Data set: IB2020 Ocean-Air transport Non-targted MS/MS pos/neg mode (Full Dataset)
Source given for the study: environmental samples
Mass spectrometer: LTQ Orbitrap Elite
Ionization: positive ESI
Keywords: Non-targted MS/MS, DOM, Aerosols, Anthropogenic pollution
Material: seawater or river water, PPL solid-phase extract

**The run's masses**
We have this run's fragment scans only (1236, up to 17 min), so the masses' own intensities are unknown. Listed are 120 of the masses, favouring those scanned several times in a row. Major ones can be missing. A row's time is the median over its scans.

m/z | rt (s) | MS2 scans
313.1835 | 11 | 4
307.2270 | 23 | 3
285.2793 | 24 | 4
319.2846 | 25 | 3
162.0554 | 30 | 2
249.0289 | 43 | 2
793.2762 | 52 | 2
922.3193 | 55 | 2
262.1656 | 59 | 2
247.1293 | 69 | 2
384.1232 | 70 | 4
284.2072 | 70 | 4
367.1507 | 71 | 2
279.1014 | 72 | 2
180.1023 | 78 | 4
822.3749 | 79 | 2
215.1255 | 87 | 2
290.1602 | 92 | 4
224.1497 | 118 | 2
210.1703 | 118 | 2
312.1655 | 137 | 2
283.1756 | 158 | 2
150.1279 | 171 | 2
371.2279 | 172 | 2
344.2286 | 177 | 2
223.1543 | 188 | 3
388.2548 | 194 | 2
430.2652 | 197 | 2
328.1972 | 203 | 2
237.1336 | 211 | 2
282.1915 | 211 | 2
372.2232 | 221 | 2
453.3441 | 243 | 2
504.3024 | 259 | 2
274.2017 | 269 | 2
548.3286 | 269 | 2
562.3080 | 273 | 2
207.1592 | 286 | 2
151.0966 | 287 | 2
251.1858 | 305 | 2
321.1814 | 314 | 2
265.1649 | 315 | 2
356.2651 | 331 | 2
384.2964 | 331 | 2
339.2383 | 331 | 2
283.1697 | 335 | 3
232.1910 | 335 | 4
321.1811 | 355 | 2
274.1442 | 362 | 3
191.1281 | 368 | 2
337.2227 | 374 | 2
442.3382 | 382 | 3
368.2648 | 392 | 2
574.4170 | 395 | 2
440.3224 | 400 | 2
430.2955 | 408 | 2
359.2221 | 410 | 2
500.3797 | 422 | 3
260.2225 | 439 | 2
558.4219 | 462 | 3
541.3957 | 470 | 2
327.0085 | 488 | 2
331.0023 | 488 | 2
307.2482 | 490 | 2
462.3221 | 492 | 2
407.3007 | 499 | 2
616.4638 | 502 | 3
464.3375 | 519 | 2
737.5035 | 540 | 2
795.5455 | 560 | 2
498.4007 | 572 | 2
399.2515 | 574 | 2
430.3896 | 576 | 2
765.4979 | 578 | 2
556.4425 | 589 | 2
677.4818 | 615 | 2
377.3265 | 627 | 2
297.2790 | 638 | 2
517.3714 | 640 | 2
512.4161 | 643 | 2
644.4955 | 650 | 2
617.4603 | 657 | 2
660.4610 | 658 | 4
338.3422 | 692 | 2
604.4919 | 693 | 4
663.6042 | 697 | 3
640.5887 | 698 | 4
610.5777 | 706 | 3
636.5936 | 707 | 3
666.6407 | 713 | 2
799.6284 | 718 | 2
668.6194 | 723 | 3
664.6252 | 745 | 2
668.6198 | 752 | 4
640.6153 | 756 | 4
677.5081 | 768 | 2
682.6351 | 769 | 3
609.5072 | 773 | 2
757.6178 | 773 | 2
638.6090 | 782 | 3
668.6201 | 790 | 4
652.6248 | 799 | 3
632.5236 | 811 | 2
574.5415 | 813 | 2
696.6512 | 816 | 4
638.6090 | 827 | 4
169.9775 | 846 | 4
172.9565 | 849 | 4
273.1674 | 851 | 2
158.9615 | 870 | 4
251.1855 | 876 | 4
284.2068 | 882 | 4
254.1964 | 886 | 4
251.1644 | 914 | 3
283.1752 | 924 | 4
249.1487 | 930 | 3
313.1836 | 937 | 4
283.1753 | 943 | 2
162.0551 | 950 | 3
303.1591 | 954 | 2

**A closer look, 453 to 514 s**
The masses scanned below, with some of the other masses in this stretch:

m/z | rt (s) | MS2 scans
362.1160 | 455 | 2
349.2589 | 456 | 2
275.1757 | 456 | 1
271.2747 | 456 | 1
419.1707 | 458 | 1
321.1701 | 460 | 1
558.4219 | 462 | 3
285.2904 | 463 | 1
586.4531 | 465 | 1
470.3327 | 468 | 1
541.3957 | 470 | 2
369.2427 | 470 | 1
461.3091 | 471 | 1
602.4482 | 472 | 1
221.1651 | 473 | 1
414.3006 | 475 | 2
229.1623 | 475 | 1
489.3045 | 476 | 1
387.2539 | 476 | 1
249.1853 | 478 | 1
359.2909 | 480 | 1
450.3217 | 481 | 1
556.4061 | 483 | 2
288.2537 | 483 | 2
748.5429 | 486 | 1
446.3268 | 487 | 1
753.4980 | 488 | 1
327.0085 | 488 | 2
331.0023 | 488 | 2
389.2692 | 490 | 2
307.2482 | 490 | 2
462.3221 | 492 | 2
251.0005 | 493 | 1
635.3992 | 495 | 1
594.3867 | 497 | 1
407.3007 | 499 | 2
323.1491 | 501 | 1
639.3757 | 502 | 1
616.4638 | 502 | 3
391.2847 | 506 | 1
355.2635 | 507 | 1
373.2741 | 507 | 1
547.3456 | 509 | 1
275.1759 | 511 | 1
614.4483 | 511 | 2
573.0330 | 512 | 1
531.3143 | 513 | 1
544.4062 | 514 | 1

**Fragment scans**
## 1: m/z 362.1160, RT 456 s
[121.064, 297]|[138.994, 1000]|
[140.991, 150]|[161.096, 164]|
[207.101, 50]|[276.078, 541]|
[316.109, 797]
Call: Level 2: bezafibrate | C19H20ClNO4 | [M+H]+ | Clc1ccc(C(=O)NCCc2ccc(OC(C)(C)C(=O)O)cc2)cc1. (Benzene and substituted derivatives).
Assigned peaks: 121.064 C8H9O+ | 138.994 C7H4ClO+ from *C(=O)c1ccc(Cl)cc1 | 161.096 C11H13O+ | 207.101 C12H15O3+ from *CCc1ccc(OC(C)(C)C(=O)O)cc1 | 276.078 C15H15ClNO2+ from *Oc1ccc(CCNC(=O)c2ccc(Cl)cc2)cc1 | 316.109 C18H19ClNO2+ (CH2O2 lost)

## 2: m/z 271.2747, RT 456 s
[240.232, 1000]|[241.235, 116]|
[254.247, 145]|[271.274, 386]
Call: C16H35N2O+; most likely C16H34N2O as [M+H]+. No structure assigned.
Assigned peaks: 240.232 C15H30NO+ (CH5N lost) | 254.247 C16H32NO+ (NH3 lost) | 271.274 C16H35N2O+ (precursor)

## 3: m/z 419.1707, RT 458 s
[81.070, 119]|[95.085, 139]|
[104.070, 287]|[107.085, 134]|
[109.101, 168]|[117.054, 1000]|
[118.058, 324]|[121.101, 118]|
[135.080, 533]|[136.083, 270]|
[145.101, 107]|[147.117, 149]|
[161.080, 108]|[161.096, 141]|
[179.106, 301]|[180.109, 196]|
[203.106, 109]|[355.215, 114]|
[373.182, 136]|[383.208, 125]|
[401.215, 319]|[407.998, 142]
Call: Ion formula C22H27O8+; adduct and structure open.
Assigned peaks: 81.070 C6H9+ | 95.085 C7H11+ | 107.085 C8H11+ | 109.101 C8H13+ | 117.054 C5H9O3+ | 121.101 C9H13+ | 135.080 C9H11O+ | 145.101 C11H13+ | 147.117 C11H15+ | 161.080 C7H13O4+ | 161.096 C11H13O+ | 179.106 C11H15O2+ | 203.106 C13H15O2+

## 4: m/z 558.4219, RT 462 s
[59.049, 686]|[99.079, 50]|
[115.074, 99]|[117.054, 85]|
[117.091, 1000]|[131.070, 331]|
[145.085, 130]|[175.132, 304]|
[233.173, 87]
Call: Tentatively PPG (9), CC(O)COC(C)COC(C)COC(C)COC(C)COC(C)COC(C)COC(C)COC(C)CO (C27H56O10, [M+NH4]+). Likely class: Organooxygen compounds. This scan alone may not settle the call.
Assigned peaks: 59.049 C3H7O+ | 99.079 C6H11O+ | 115.074 C6H11O2+ | 117.054 C5H9O3+ | 117.091 C6H13O2+ | 131.070 C6H11O3+ | 145.085 C7H13O3+ | 175.132 C9H19O3+
Possible structures for C27H56O10 [M+NH4]+ (probability): PPG (9), CC(O)COC(C)COC(C)COC(C)COC(C)COC(C)COC(C)COC(C)COC(C)CO (0.65) | other (0.35)

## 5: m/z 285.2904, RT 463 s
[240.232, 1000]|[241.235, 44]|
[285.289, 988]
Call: [M+H]+ of C17H36N2O; a weak lead is N-[3-(Dimethylamino)propyl]dodecanamide, CCCCCCCCCCCC(=O)NCCCN(C)C or something close to it. Likely class: Fatty Acyls.
Assigned peaks: 240.232 C15H30NO+ (C2H7N lost) | 285.289 C17H37N2O+ (precursor)

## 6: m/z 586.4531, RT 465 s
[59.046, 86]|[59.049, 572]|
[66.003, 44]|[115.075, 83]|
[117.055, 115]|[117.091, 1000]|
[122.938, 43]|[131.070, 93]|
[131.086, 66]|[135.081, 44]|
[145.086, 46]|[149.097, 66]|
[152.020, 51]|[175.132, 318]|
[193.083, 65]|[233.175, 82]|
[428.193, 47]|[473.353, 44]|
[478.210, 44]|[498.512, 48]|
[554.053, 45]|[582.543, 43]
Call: Tentative composition C29H64NO10+.
Assigned peaks: 59.049 C3H7O+ | 115.075 C6H11O2+ | 117.055 C5H9O3+ | 117.091 C6H13O2+ | 131.070 C6H11O3+ | 135.081 C9H11O+ | 145.086 C7H13O3+ | 175.132 C9H19O3+

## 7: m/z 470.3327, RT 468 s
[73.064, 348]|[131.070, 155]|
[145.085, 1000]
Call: C22H48NO9+; most likely C22H44O9 as [M+NH4]+. No structure assigned.
Assigned peaks: 73.064 C4H9O+ | 131.070 C6H11O3+ | 145.085 C7H13O3+
Possible structures for C22H44O9 [M+NH4]+ (probability): CCOC(=O)CCOCCOCCOCCOCCOCCOCCOCC(C)CC (0.13) | CCCCCOCCOCCOCCOCCOCCOCCOCCC(=O)OCC (0.05) | other (0.82)

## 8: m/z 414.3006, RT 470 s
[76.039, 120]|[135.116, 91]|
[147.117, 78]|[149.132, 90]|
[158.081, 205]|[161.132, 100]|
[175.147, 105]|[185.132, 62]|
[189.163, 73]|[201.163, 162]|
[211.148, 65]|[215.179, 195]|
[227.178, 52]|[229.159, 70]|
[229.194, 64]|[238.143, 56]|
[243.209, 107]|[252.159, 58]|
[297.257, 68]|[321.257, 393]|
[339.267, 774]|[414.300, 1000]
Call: Ion formula C26H40NO3+; adduct and structure open. Likely class: Steroids and steroid derivatives.
Assigned peaks: 76.039 C2H6NO2+ | 135.116 C10H15+ | 147.117 C11H15+ | 149.132 C11H17+ | 158.081 C7H12NO3+ | 161.132 C12H17+ | 175.147 C13H19+ | 185.132 C14H17+ | 189.163 C14H21+ | 201.163 C15H21+ | 211.148 C16H19+ | 215.179 C16H23+ (C10H17NO3 lost) | 227.178 C17H23+ (C9H17NO3 lost) | 229.194 C17H25+ (C9H15NO3 lost) | 238.143 C13H20NO3+ (C13H20 lost) | 243.209 C18H27+ (C8H13NO3 lost) | 252.159 C14H22NO3+ (C12H18 lost) | 297.257 C22H33+ (C4H7NO3 lost) | 321.257 C24H33+ (C2H7NO3 lost) | 339.267 C24H35O+ (C2H5NO2 lost) | 414.300 C26H40NO3+ (precursor)

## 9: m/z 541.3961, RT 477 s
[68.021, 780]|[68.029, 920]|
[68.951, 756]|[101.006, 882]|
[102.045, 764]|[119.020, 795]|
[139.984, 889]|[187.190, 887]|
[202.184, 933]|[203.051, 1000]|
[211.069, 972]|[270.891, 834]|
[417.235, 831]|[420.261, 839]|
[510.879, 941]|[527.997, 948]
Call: Tentative composition C27H57O10+. This scan alone may not settle the call.

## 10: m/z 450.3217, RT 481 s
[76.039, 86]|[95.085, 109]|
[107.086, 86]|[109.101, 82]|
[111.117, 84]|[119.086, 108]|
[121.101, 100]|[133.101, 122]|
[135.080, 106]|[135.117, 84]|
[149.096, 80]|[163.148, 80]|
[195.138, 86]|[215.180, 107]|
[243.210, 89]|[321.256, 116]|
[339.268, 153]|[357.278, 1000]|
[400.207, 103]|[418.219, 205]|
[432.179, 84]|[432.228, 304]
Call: Ion formula C26H44NO5+; adduct and structure open. Likely class: Steroids and steroid derivatives.
Assigned peaks: 76.039 C2H6NO2+ | 95.085 C7H11+ | 107.086 C8H11+ | 109.101 C8H13+ | 111.117 C8H15+ | 119.086 C9H11+ | 121.101 C9H13+ | 133.101 C10H13+ | 135.080 C9H11O+ | 149.096 C10H13O+ | 163.148 C12H19+ | 195.138 C12H19O2+ | 215.180 C16H23+ | 243.210 C18H27+ | 321.256 C24H33+ | 339.268 C24H35O+ | 357.278 C24H37O2+ (C2H7NO3 lost)

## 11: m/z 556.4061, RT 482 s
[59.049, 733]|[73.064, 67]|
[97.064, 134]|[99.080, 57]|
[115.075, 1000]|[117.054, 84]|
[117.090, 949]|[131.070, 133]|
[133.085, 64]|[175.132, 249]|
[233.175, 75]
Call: C27H58NO10+; most likely C27H54O10 as [M+NH4]+. No structure assigned. Likely class: Organooxygen compounds.
Assigned peaks: 59.049 C3H7O+ | 73.064 C4H9O+ | 97.064 C6H9O+ | 99.080 C6H11O+ | 115.075 C6H11O2+ | 117.054 C5H9O3+ | 117.090 C6H13O2+ | 131.070 C6H11O3+ | 133.085 C6H13O3+ | 175.132 C9H19O3+
Possible structures for C27H54O10 [M+NH4]+ (probability): CC(O)COC(C)COC(C)COC(C)COC(C)COC(C)COC(C)COC(C)COCC1CO1 (in silico) (0.11) | CC(CO)OCC(C)OCC(C)OCC(C)OCC(C)OCC(C)OCC(C)OCC(C)OCC1CO1 (in silico) (0.03) | other (0.86)

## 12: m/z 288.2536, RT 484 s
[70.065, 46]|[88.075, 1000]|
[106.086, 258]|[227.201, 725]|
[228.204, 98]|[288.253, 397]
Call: [M+H]+ of C16H33NO3; a weak lead is Lauryl diethanolamide, CCCCCCCCCCCC(=O)N(CCO)CCO or something close to it. Likely class: Fatty Acyls.
Assigned peaks: 70.065 C4H8N+ | 88.075 C4H10NO+ | 106.086 C4H12NO2+ (C12H22O lost) | 227.201 C14H27O2+ (C2H7NO lost) | 288.253 C16H34NO3+ (precursor)

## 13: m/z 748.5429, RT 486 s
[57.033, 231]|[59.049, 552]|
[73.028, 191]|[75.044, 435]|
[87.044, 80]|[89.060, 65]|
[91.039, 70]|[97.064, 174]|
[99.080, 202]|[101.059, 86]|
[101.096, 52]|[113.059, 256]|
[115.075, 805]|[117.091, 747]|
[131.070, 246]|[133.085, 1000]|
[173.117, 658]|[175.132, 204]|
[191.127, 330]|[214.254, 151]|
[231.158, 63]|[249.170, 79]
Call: C36H78NO14+; most likely C36H74O14 as [M+NH4]+. No structure assigned.
Assigned peaks: 57.033 C3H5O+ | 59.049 C3H7O+ | 73.028 C3H5O2+ | 75.044 C3H7O2+ | 87.044 C4H7O2+ | 89.060 C4H9O2+ | 91.039 C3H7O3+ | 97.064 C6H9O+ | 99.080 C6H11O+ | 101.059 C5H9O2+ | 101.096 C6H13O+ | 113.059 C6H9O2+ | 115.075 C6H11O2+ | 117.091 C6H13O2+ | 131.070 C6H11O3+ | 133.085 C6H13O3+ | 173.117 C9H17O3+ | 175.132 C9H19O3+ | 191.127 C9H19O4+ | 231.158 C12H23O4+
Possible structures for C36H74O14 [M+NH4]+ (probability): CC(O)COC(C)COC(C)COC(C)COC(C)COC(C)COC(C)COC(C)COC(C)COC(C)COC(C)COCC(O)CO (in silico) (0.04) | OCCCOCCCOCCCOCCCOCC(COCCCOCCCOCCCOCCCO)OCCCOCCCOCCCO (0.03) | CC(O)COC(C)COC(C)COC(C)COC(C)COC(C)COC(C)COC(C)COC(C)COC(C)COC(C)COC(CO)CO (in silico) (0.03) | other (0.90)

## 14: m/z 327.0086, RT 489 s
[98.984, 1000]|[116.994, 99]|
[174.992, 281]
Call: Tentative composition C9H19Cl3O4P+. Likely class: Organic phosphoric acids and derivatives.

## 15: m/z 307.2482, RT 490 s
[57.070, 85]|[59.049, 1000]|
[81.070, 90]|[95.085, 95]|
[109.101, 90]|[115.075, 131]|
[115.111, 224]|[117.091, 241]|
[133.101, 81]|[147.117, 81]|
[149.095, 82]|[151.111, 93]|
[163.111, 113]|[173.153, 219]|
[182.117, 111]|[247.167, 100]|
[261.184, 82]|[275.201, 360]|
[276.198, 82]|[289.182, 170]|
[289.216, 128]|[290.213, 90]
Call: C16H35O5+; most likely C16H34O5 as [M+H]+. No structure assigned. Likely class: Organooxygen compounds.
Assigned peaks: 57.070 C4H9+ | 59.049 C3H7O+ | 81.070 C6H9+ | 95.085 C7H11+ | 109.101 C8H13+ | 115.075 C6H11O2+ | 115.111 C7H15O+ (C9H20O4 lost) | 117.091 C6H13O2+ (C10H22O3 lost) | 133.101 C10H13+ | 147.117 C11H15+ | 149.095 C10H13O+ | 151.111 C10H15O+ | 163.111 C11H15O+ | 173.153 C10H21O2+ (C6H14O3 lost)
Possible structures for C16H34O5 [M+H]+ (probability): CCCCOCC(C)OCC(C)OCC(C)OCC(C)O (0.21) | 3-[3-[3-(3-butoxypropoxy)propoxy]propoxy]propan-1-ol, CCCCOCCCOCCCOCCCOCCCO (0.06) | 2-[2-[2-(2-butoxypropoxy)propoxy]propoxy]propan-1-ol, CCCCOC(C)COC(C)COC(C)COC(C)CO (0.04) | 2-[2-[2-(2-butan-2-yloxypropoxy)propoxy]propoxy]propan-1-ol, CCC(C)OC(C)COC(C)COC(C)COC(C)CO (0.03) | other (0.66)

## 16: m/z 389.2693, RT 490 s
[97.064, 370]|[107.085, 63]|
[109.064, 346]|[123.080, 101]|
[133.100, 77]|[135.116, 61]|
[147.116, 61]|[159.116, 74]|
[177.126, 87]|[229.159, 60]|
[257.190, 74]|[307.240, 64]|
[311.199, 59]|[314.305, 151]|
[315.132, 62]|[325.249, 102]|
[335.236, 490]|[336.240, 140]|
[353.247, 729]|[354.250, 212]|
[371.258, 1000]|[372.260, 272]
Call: Ion formula C24H37O4+; adduct and structure open. Likely class: Steroids and steroid derivatives.
Assigned peaks: 97.064 C6H9O+ | 107.085 C8H11+ | 109.064 C7H9O+ | 123.080 C8H11O+ | 133.100 C10H13+ | 135.116 C10H15+ | 147.116 C11H15+ | 159.116 C12H15+ | 177.126 C12H17O+ | 229.159 C16H21O+ (C8H16O3 lost) | 307.240 C23H31+ | 311.199 C21H27O2+ | 335.236 C24H31O+ (3 H2O lost) | 353.247 C24H33O2+ (2 H2O lost) | 371.258 C24H35O3+ (H2O lost)

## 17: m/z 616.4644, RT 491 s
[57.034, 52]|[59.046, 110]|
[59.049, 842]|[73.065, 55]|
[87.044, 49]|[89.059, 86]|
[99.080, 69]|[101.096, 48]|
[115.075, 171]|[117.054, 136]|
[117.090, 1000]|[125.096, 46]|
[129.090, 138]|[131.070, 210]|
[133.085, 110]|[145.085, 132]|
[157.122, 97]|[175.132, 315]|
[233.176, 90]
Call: Tentatively PPG (10), CC(O)COC(C)COC(C)COC(C)COC(C)COC(C)COC(C)COC(C)COC(C)COC(C)CO (C30H62O11, [M+NH4]+). Likely class: Organooxygen compounds.
Assigned peaks: 57.034 C3H5O+ | 59.049 C3H7O+ | 73.065 C4H9O+ | 87.044 C4H7O2+ | 89.059 C4H9O2+ | 99.080 C6H11O+ | 101.096 C6H13O+ | 115.075 C6H11O2+ | 117.054 C5H9O3+ | 117.090 C6H13O2+ | 125.096 C8H13O+ | 129.090 C7H13O2+ | 131.070 C6H11O3+ | 133.085 C6H13O3+ | 145.085 C7H13O3+ | 157.122 C9H17O2+ | 175.132 C9H19O3+
Possible structures for C30H62O11 [M+NH4]+ (probability): PPG (10), CC(O)COC(C)COC(C)COC(C)COC(C)COC(C)COC(C)COC(C)COC(C)COC(C)CO (0.63) | CC(O)COC(C)COC(C)COC(C)COC(C)COCC(C)OCC(C)OCC(C)OCC(C)OCC(C)O (0.07) | other (0.30)

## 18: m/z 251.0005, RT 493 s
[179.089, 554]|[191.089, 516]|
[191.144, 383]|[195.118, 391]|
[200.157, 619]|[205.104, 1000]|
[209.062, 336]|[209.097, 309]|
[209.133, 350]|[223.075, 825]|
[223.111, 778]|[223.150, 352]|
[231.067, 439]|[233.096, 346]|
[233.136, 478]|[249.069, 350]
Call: Tentative composition C6H14Cl2O4P+. This scan alone may not settle the call.

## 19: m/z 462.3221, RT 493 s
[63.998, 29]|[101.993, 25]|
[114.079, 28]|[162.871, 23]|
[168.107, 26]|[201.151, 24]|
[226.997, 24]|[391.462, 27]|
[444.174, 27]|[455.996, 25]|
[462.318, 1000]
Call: Ion formula C27H44NO5+; adduct and structure open. This scan alone may not settle the call.

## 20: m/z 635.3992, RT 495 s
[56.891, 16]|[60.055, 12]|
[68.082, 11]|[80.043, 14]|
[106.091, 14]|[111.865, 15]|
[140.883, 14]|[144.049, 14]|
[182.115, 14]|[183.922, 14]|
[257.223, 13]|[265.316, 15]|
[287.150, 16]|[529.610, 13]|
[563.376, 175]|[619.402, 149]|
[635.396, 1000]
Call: C30H60NaO12+; most likely C30H60O12 as [M+Na]+. No structure assigned. Another ion of the same compound would help confirm this.

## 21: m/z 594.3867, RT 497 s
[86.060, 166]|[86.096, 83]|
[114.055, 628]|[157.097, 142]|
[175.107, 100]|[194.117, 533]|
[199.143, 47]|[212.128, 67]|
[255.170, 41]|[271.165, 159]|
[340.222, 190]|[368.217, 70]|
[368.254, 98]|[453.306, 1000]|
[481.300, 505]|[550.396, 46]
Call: C30H52N5O7+; most likely C30H51N5O7 as [M+H]+. No structure assigned. Likely class: Peptidomimetics.
Assigned peaks: 86.060 C4H8NO+ | 86.096 C5H12N+ | 114.055 C5H8NO2+ | 157.097 C7H13N2O2+ | 175.107 C7H15N2O3+ | 194.117 C11H16NO2+ | 199.143 C10H19N2O2+ | 212.128 C11H18NO3+ | 255.170 C13H23N2O3+ | 271.165 C13H23N2O4+ | 340.222 C17H30N3O4+ | 368.217 C18H30N3O5+ | 453.306 C23H41N4O5+ (C7H11NO2 lost) | 481.300 C24H41N4O6+ (C6H11NO lost)

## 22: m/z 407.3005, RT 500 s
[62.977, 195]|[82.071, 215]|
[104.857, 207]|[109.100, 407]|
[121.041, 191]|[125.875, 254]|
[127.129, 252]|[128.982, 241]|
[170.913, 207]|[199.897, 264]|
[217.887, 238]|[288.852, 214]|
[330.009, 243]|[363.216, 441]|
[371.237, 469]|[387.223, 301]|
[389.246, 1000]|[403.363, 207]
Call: Tentative composition C21H43O7+. Another ion of the same compound would help confirm this.

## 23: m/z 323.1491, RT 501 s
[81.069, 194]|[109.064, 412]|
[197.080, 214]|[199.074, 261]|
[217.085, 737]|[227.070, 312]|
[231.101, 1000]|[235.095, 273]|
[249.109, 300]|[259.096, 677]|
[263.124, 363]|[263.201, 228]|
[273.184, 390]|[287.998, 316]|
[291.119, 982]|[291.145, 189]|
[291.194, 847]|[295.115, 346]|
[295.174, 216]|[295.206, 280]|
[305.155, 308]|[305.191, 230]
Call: Tentative composition C17H23O6+.

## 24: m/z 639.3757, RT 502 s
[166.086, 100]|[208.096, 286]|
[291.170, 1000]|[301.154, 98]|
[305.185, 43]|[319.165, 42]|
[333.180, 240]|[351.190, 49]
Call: Fragments with one fitting formula: 166.086 C9H12NO2+. Formula candidates: C35H51N4O7+ 0.24.

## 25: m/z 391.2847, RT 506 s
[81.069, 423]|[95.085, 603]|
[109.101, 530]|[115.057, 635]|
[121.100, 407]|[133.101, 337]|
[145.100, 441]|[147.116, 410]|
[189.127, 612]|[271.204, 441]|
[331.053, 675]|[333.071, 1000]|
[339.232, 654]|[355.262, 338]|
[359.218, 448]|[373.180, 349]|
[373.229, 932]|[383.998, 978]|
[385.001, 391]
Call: C24H39O4+; most likely C24H38O4 as [M+H]+. No structure assigned.

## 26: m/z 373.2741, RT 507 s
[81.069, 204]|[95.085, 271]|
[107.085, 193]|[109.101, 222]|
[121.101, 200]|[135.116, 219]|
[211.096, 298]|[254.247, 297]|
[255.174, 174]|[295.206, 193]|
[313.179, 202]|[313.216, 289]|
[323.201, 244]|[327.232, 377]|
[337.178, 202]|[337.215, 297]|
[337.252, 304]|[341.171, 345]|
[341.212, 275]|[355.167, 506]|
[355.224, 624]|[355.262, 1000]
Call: Ion formula C24H37O3+; adduct and structure open.
Assigned peaks: 81.069 C6H9+ | 95.085 C7H11+ | 107.085 C8H11+ | 109.101 C8H13+ | 121.101 C9H13+ | 135.116 C10H15+ | 255.174 C18H23O+ (C6H14O2 lost) | 327.232 C22H31O2+ (C2H6O lost) | 337.252 C24H33O+ (2 H2O lost) | 355.262 C24H35O2+ (H2O lost)

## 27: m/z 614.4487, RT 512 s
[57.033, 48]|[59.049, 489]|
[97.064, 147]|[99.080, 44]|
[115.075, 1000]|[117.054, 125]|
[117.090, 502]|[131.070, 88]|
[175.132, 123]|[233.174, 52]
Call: C30H64NO11+; most likely C30H60O11 as [M+NH4]+. No structure assigned. Likely class: Organooxygen compounds.
Assigned peaks: 57.033 C3H5O+ | 59.049 C3H7O+ | 97.064 C6H9O+ | 99.080 C6H11O+ | 115.075 C6H11O2+ | 117.054 C5H9O3+ | 117.090 C6H13O2+ | 131.070 C6H11O3+ | 175.132 C9H19O3+ | 233.174 C12H25O4+
Possible structures for C30H60O11 [M+NH4]+ (probability): CC(O)COC(C)COC(C)COC(C)COC(C)COC(C)COC(C)COC(C)COC(C)COCC1CO1 (in silico) (0.13) | other (0.87)

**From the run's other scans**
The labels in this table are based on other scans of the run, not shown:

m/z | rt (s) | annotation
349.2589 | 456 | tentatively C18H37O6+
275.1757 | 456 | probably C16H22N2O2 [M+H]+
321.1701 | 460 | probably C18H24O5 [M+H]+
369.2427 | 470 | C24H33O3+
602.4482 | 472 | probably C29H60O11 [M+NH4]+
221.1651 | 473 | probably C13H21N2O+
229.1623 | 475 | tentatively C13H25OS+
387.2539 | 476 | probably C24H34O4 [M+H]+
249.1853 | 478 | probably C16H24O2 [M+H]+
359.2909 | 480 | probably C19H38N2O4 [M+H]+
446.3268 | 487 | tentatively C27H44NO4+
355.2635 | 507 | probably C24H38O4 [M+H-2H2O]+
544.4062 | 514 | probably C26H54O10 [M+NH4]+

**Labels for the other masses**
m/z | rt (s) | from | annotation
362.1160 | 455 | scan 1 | putatively bezafibrate, C19H20ClNO4 [M+H]+
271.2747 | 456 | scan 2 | probably C16H34N2O [M+H]+
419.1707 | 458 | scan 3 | C22H27O8+
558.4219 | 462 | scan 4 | tentatively PPG (9), C27H56O10 [M+NH4]+, usually a lab contaminant
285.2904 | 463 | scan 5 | tentatively N-[3-(Dimethylamino)propyl]dodecanamide or an isomer, C17H36N2O [M+H]+, usually a lab contaminant
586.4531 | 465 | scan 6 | tentatively C29H64NO10+
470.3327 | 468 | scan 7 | probably C22H44O9 [M+NH4]+
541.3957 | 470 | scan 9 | tentatively C27H57O10+
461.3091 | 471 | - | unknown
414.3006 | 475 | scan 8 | C26H40NO3+
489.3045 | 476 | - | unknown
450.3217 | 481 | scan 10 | C26H44NO5+
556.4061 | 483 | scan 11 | probably C27H54O10 [M+NH4]+
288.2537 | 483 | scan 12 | tentatively Lauryl diethanolamide or an isomer, C16H33NO3 [M+H]+, usually a lab contaminant
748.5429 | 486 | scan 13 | probably C36H74O14 [M+NH4]+
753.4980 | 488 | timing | probably [M+Na]+ of the molecule that gives 748.5429 (C36H74O14)
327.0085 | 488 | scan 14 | tentatively C9H19Cl3O4P+
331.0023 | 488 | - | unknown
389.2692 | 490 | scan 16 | C24H37O4+
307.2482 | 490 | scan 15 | probably C16H34O5 [M+H]+
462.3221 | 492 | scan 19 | probably C27H44NO5+
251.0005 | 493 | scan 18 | tentatively C6H14Cl2O4P+
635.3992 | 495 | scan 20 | probably C30H60O12 [M+Na]+
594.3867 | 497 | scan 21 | probably C30H51N5O7 [M+H]+
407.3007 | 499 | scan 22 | tentatively C21H43O7+
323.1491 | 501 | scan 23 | tentatively C17H23O6+
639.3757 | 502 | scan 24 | unknown
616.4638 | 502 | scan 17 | tentatively PPG (10), C30H62O11 [M+NH4]+, usually a lab contaminant
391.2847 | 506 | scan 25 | probably C24H38O4 [M+H]+
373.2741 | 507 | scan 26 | C24H37O3+
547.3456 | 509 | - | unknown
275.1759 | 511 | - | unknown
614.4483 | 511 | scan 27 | probably C30H60O11 [M+NH4]+
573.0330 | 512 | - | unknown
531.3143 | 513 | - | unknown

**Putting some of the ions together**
- At 486 s, 2 masses probably come from one molecule, C36H74O14: 748.5429 [M+NH4]+ and 753.4980 [M+Na]+.